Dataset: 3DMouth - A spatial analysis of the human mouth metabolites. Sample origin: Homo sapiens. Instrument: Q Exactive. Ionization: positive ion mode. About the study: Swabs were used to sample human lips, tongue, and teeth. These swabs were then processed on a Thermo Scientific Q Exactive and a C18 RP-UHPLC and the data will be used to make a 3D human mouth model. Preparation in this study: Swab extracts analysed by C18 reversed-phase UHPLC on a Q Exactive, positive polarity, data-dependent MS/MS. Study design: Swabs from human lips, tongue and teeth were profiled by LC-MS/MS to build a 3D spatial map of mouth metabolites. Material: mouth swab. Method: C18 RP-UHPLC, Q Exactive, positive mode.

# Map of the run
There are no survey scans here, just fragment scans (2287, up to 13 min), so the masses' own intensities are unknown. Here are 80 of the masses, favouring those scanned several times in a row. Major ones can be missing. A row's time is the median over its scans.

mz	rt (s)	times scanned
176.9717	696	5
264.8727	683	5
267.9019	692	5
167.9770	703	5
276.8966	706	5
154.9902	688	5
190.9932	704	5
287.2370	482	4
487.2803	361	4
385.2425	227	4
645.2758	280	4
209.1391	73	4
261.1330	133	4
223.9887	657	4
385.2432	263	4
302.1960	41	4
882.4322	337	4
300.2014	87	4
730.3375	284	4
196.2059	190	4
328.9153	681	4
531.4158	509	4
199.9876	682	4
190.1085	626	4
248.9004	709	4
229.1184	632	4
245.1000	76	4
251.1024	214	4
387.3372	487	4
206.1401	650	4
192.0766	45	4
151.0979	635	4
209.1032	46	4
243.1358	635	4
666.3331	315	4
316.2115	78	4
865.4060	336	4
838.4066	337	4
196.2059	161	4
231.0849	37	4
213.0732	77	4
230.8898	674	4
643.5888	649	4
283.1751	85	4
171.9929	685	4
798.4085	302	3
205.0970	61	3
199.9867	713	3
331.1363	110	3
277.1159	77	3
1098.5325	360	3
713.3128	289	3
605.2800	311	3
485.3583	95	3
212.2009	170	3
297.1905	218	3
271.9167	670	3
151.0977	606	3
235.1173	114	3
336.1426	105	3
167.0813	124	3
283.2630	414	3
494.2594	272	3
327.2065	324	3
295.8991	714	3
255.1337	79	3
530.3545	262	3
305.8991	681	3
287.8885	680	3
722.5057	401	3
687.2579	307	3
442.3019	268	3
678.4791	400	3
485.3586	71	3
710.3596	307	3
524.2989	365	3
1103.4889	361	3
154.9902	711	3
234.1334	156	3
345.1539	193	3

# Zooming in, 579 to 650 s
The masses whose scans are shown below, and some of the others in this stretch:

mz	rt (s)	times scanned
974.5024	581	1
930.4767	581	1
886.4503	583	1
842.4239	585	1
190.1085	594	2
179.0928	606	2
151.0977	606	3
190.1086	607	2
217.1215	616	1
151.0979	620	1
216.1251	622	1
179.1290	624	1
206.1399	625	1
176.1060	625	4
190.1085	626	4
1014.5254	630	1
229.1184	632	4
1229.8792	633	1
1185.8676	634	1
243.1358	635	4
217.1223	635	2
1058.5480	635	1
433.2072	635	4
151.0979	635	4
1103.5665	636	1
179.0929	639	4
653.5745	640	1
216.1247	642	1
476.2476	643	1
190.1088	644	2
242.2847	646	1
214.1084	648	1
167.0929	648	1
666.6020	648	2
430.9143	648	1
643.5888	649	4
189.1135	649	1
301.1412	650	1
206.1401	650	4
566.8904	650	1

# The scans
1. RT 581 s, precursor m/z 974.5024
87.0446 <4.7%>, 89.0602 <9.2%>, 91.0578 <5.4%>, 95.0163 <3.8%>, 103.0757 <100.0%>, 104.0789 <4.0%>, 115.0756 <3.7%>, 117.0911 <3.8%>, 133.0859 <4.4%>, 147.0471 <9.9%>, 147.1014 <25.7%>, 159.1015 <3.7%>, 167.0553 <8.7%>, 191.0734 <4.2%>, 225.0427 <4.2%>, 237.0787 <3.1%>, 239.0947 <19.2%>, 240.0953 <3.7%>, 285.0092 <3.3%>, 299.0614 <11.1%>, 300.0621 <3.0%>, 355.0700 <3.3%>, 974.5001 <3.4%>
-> Fragments with one fitting formula: 103.0757 C5H11O2+, 89.0602 C4H9O2+. No confident formula. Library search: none.

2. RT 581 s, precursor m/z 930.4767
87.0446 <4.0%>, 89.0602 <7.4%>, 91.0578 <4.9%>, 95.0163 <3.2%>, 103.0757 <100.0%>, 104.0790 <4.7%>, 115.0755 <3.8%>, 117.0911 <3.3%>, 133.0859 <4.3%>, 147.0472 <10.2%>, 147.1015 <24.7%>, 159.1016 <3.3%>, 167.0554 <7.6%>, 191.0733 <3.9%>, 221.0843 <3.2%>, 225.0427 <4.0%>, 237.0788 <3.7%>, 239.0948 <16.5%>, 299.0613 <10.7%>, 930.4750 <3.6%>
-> Fragments with one fitting formula: 103.0757 C5H11O2+, 89.0602 C4H9O2+. No confident formula. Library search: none.

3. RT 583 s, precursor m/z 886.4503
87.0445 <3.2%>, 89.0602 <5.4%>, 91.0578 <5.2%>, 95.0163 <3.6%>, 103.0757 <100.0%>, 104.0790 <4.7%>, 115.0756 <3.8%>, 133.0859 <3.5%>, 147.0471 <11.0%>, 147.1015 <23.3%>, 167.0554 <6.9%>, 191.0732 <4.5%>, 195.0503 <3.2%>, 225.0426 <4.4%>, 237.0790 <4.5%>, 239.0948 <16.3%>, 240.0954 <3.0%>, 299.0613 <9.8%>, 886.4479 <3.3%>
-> Fragments with one fitting formula: 103.0757 C5H11O2+, 89.0602 C4H9O2+. No confident formula. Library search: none.

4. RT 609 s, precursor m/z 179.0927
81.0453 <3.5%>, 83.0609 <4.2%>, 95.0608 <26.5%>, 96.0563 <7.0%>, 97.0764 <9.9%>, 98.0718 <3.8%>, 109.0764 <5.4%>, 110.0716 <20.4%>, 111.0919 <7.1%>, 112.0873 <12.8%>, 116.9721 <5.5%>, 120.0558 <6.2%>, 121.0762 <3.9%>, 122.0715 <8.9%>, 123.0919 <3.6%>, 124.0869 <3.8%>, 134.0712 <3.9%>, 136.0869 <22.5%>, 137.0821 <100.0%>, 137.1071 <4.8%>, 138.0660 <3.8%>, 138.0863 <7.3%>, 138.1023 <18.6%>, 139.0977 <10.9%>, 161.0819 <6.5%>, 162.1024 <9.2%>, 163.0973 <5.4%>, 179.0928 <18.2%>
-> Likely formula C8H10N4O ([M+H]+, ion C8H11N4O+). (p = 0.83).
Peak assignments:
83.0609: C4H7N2+ (loss of C4H4N2O)
95.0608: C5H7N2+ (loss of C3H4N2O)
96.0563: C4H6N3+ (loss of C4H5NO)
97.0764: C5H9N2+ (loss of C3H2N2O)
109.0764: C6H9N2+ (loss of C2H2N2O)
110.0716: C5H8N3+ (loss of C3H3NO)
111.0919: C6H11N2+ (loss of C2N2O)
112.0873: C5H10N3+ (loss of C3HNO)
120.0558: C6H6N3+ (loss of C2H5NO)
122.0715: C6H8N3+ (loss of C2H3NO)
136.0869: C7H10N3+ (loss of HNCO)
137.0821: C6H9N4+ (loss of C2H2O)
161.0819: C8H9N4+ (loss of H2O)
179.0928: C8H11N4O+ (precursor)

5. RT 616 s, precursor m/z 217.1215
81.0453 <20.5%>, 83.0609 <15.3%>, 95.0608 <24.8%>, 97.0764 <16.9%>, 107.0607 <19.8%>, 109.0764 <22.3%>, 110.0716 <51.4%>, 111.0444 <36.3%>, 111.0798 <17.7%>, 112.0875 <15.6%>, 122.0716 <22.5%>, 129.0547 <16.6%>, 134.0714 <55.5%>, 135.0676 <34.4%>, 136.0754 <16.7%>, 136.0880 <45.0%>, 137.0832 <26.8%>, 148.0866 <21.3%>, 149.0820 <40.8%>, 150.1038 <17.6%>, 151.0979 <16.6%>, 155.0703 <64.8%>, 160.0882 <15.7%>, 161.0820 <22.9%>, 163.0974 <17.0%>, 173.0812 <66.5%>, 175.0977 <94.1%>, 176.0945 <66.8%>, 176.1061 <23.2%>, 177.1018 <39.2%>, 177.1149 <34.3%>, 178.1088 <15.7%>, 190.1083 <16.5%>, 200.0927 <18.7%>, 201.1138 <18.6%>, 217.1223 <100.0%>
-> Fragments with one fitting formula: 148.0866 C8H10N3+, 134.0714 C7H8N3+, 122.0716 C6H8N3+, 110.0716 C5H8N3+, 109.0764 C6H9N2+, 97.0764 C5H9N2+, 95.0608 C5H7N2+, 83.0609 C4H7N2+, 81.0453 C4H5N2+. Often a marker: 110.0716 (histidine immonium); isomers are possible. No confident formula. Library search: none.

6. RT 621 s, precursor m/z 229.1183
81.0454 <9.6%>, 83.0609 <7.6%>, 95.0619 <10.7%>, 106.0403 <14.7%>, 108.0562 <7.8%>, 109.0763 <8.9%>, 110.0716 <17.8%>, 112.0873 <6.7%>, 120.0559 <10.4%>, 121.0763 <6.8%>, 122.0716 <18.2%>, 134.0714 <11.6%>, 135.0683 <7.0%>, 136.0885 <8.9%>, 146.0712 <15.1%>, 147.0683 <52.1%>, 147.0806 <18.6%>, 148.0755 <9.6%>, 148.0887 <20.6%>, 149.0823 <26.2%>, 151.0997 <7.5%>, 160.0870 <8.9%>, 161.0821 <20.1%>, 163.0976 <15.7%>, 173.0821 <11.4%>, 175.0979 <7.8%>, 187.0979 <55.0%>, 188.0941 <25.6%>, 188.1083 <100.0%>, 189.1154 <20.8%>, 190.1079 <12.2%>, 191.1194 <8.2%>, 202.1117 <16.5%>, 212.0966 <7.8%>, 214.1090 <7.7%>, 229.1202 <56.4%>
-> Ion formula probably C11H13N6+. This spectrum alone may not be enough to confirm it.

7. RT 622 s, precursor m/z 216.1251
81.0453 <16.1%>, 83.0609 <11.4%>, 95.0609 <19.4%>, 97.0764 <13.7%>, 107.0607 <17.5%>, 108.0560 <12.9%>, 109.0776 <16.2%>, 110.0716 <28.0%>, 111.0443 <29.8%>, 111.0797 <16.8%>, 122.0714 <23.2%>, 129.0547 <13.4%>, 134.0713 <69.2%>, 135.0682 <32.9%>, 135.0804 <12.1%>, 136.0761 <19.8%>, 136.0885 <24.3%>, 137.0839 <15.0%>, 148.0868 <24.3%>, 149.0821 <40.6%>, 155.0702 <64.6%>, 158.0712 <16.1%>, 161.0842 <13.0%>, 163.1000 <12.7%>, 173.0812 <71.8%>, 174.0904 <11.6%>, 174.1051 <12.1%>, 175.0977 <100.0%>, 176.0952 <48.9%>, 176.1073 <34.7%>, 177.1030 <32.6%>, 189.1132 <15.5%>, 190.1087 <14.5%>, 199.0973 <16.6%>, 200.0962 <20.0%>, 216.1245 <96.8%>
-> Ion formula probably C11H14N5+. Another ion of the same compound would help confirm this.

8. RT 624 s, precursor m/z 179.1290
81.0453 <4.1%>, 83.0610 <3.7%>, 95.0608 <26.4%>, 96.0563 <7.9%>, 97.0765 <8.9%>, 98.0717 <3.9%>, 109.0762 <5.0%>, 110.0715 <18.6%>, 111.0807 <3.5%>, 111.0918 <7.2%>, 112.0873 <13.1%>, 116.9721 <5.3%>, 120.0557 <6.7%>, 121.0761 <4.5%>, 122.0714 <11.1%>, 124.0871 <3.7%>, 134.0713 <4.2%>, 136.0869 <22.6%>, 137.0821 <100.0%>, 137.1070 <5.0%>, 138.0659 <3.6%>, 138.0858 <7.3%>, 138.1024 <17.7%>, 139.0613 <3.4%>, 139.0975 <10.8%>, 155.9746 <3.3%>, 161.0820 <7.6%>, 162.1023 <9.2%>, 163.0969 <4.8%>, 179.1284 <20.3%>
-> Ion formula C9H15N4+; adduct and structure open. A better scan would help confirm this. (p = 0.98).
Peak assignments:
81.0453: C4H5N2+ (loss of C5H10N2)
95.0608: C5H7N2+ (loss of C4H8N2)
96.0563: C4H6N3+ (loss of C5H9N)
97.0765: C5H9N2+ (loss of C4H6N2)
109.0762: C6H9N2+ (loss of C3H6N2)
110.0715: C5H8N3+ (loss of C4H7N)
111.0918: C6H11N2+ (loss of C3H4N2)
112.0873: C5H10N3+ (loss of C4H5N)
120.0557: C6H6N3+ (loss of C3H9N)
121.0761: C7H9N2+ (loss of C2H6N2)
122.0714: C6H8N3+ (loss of C3H7N)
134.0713: C7H8N3+ (loss of C2H7N)
136.0869: C7H10N3+ (loss of C2H5N)
137.0821: C6H9N4+ (loss of C3H6)
137.1070: C8H13N2+ (loss of CH2N2)
138.1024: C7H12N3+ (loss of C2H3N)
139.0975: C6H11N4+ (loss of C3H4)
162.1023: C9H12N3+ (loss of NH3)
179.1284: C9H15N4+ (precursor)

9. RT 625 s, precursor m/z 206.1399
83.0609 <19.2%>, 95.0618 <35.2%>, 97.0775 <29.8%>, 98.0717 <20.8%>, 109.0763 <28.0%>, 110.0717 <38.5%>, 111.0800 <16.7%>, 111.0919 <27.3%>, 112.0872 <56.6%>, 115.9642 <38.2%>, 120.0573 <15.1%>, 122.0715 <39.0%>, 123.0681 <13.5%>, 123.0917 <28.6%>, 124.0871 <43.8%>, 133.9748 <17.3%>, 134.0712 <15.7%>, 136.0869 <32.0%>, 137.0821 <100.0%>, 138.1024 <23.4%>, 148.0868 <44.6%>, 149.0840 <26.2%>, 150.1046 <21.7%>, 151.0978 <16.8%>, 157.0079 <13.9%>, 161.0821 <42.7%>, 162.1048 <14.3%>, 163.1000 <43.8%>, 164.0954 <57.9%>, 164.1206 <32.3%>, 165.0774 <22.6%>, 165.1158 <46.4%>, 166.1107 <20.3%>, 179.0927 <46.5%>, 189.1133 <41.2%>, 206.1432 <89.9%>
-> Losses from the precursor: NH3 to 189.1133, C2H7N to 161.0821. Fragments with one fitting formula: 148.0868 C8H10N3+, 138.1024 C7H12N3+, 136.0869 C7H10N3+, 134.0712 C7H8N3+, 124.0871 C6H10N3+, 123.0917 C7H11N2+, 122.0715 C6H8N3+, 112.0872 C5H10N3+, 111.0919 C6H11N2+, 109.0763 C6H9N2+, 83.0609 C4H7N2+. No confident formula. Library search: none.

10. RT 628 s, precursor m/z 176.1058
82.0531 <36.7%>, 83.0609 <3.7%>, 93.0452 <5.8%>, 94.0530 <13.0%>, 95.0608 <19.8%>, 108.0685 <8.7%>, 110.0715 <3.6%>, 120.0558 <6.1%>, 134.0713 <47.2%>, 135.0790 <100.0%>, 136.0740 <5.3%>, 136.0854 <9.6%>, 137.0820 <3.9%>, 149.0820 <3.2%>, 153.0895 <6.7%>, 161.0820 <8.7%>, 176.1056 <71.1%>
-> Fragments with one fitting formula: 134.0713 C7H8N3+, 120.0558 C6H6N3+. No confident formula. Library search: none.

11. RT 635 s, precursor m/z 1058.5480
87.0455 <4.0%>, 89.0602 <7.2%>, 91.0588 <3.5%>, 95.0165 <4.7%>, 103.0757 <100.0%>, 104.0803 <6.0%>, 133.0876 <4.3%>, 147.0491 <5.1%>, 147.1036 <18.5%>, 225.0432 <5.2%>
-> Fragments with one fitting formula: 103.0757 C5H11O2+, 89.0602 C4H9O2+. No confident formula. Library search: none.

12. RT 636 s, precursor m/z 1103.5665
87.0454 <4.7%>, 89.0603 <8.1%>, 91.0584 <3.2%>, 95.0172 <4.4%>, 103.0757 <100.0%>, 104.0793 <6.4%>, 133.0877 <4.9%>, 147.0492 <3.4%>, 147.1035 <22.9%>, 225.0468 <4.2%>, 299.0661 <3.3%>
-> Fragments with one fitting formula: 103.0757 C5H11O2+, 89.0603 C4H9O2+. No confident formula. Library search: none.

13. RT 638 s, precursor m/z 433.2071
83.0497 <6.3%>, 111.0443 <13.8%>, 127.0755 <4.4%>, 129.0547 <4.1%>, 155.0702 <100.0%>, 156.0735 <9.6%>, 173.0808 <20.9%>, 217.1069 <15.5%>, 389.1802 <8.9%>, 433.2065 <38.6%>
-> Tentatively 1,4,7,14,17,20-hexaoxacyclohexacosane-8,13,21,26-tetrone, O=C1CCCCC(=O)OCCOCCOC(=O)CCCCC(=O)OCCOCCO1 (C20H32O10, [M+H]+). (p = 0.67). Likely class: Carboxylic acids and derivatives.
Chance of each structure for C20H32O10 [M+H]+:
1,4,7,14,17,20-hexaoxacyclohexacosane-8,13,21,26-tetrone, O=C1CCCCC(=O)OCCOCCOC(=O)CCCCC(=O)OCCOCCO1, p=67%
something else, p=33%
Peak assignments:
83.0497: C5H7O+
111.0443: C6H7O2+
127.0755: C7H11O2+
129.0547: C6H9O3+
173.0808: C8H13O4+
217.1069: C10H17O5+
389.1802: C18H29O9+ (loss of C2H4O)
433.2065: C20H33O10+ (precursor)

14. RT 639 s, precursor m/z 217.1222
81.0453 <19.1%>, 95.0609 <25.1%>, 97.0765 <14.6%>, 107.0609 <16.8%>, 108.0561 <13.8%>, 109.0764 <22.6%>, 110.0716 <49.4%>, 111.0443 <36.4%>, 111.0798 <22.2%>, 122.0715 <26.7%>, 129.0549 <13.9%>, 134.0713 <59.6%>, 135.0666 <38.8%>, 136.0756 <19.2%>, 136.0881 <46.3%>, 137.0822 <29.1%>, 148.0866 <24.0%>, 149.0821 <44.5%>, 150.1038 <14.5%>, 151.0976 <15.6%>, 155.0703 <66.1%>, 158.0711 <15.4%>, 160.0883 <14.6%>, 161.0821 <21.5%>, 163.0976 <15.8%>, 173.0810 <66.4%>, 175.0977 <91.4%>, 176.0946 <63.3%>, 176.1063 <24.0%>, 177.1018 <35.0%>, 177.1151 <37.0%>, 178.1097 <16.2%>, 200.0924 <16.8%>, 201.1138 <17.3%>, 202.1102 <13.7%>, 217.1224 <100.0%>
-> Fragments with one fitting formula: 158.0711 C9H8N3+, 148.0866 C8H10N3+, 110.0716 C5H8N3+, 109.0764 C6H9N2+, 97.0765 C5H9N2+, 95.0609 C5H7N2+, 81.0453 C4H5N2+. Often a marker: 110.0716 (histidine immonium); isomers are possible. No confident formula. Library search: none.

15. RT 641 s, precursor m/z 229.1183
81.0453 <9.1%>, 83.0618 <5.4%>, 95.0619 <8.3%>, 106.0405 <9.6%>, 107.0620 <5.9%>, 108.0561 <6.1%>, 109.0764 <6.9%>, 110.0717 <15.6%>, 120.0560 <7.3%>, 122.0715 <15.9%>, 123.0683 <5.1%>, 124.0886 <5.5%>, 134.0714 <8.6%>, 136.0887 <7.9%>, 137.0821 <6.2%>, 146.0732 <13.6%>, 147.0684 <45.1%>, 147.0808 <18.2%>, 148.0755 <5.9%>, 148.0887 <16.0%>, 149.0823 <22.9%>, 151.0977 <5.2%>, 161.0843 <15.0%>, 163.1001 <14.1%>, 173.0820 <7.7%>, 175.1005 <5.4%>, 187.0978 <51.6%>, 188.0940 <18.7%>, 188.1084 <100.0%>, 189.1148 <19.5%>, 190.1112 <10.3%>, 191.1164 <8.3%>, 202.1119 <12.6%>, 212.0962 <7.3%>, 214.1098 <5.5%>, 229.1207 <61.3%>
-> Ion formula probably C11H13N6+. This spectrum alone may not be enough to confirm it. Some main peaks are unassigned, so the spectrum may be mixed.

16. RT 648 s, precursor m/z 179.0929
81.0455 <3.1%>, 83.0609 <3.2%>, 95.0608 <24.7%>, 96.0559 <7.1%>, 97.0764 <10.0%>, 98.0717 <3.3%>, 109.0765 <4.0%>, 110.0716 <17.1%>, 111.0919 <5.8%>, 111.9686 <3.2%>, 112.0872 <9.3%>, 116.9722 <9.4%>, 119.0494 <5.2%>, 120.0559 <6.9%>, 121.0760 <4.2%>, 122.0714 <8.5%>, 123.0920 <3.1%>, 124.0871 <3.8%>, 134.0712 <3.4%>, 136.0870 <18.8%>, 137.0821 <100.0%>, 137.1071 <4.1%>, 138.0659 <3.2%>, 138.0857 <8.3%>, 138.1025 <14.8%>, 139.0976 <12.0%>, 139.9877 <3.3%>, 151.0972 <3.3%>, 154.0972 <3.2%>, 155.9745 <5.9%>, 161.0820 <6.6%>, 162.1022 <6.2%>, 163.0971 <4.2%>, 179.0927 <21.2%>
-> Likely formula C8H10N4O ([M+H]+, ion C8H11N4O+). (p = 0.83).
Peak assignments:
95.0608: C5H7N2+ (loss of C3H4N2O)
96.0559: C4H6N3+ (loss of C4H5NO)
97.0764: C5H9N2+ (loss of C3H2N2O)
109.0765: C6H9N2+ (loss of C2H2N2O)
110.0716: C5H8N3+ (loss of C3H3NO)
111.0919: C6H11N2+ (loss of C2N2O)
112.0872: C5H10N3+ (loss of C3HNO)
120.0559: C6H6N3+ (loss of C2H5NO)
121.0760: C7H9N2+ (loss of CH2N2O)
122.0714: C6H8N3+ (loss of C2H3NO)
136.0870: C7H10N3+ (loss of HNCO)
137.0821: C6H9N4+ (loss of C2H2O)
161.0820: C8H9N4+ (loss of H2O)
179.0927: C8H11N4O+ (precursor)

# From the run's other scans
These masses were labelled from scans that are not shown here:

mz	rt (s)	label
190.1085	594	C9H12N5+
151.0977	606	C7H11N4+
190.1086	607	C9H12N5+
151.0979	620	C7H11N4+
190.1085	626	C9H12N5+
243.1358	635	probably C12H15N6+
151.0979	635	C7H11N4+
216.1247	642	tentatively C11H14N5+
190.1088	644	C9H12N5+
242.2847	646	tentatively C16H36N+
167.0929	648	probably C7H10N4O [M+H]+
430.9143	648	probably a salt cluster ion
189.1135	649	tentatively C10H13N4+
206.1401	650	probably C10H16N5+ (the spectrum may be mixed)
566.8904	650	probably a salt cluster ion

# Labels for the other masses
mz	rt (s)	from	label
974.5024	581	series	probably a PEG-type polymer or detergent, in a series 44.026 Da apart in neutral mass
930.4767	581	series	probably a PEG-type polymer or detergent, in a series 44.026 Da apart in neutral mass
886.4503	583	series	probably a PEG-type polymer or detergent, in a series 44.026 Da apart in neutral mass
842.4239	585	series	probably a PEG-type polymer or detergent, in a series 44.026 Da apart in neutral mass
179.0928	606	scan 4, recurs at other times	probably C8H10N4O [M+H]+ (perhaps background, or a peak's tail)
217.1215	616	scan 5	unknown
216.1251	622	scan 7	tentatively C11H14N5+
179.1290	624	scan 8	probably C9H15N4+
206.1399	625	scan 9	unknown
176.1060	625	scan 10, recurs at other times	unknown (perhaps background, or a peak's tail)
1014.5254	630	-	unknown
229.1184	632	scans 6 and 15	tentatively C11H13N6+
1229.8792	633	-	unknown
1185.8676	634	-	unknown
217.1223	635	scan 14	unknown
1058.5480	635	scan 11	unknown
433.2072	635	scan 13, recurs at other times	tentatively 1,4,7,14,17,20-hexaoxacyclohexacosane-8,13,21,26-tetrone, C20H32O10 [M+H]+, usually a lab contaminant (perhaps background, or a peak's tail)
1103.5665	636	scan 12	unknown
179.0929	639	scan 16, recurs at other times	probably C8H10N4O [M+H]+ (perhaps background, or a peak's tail)
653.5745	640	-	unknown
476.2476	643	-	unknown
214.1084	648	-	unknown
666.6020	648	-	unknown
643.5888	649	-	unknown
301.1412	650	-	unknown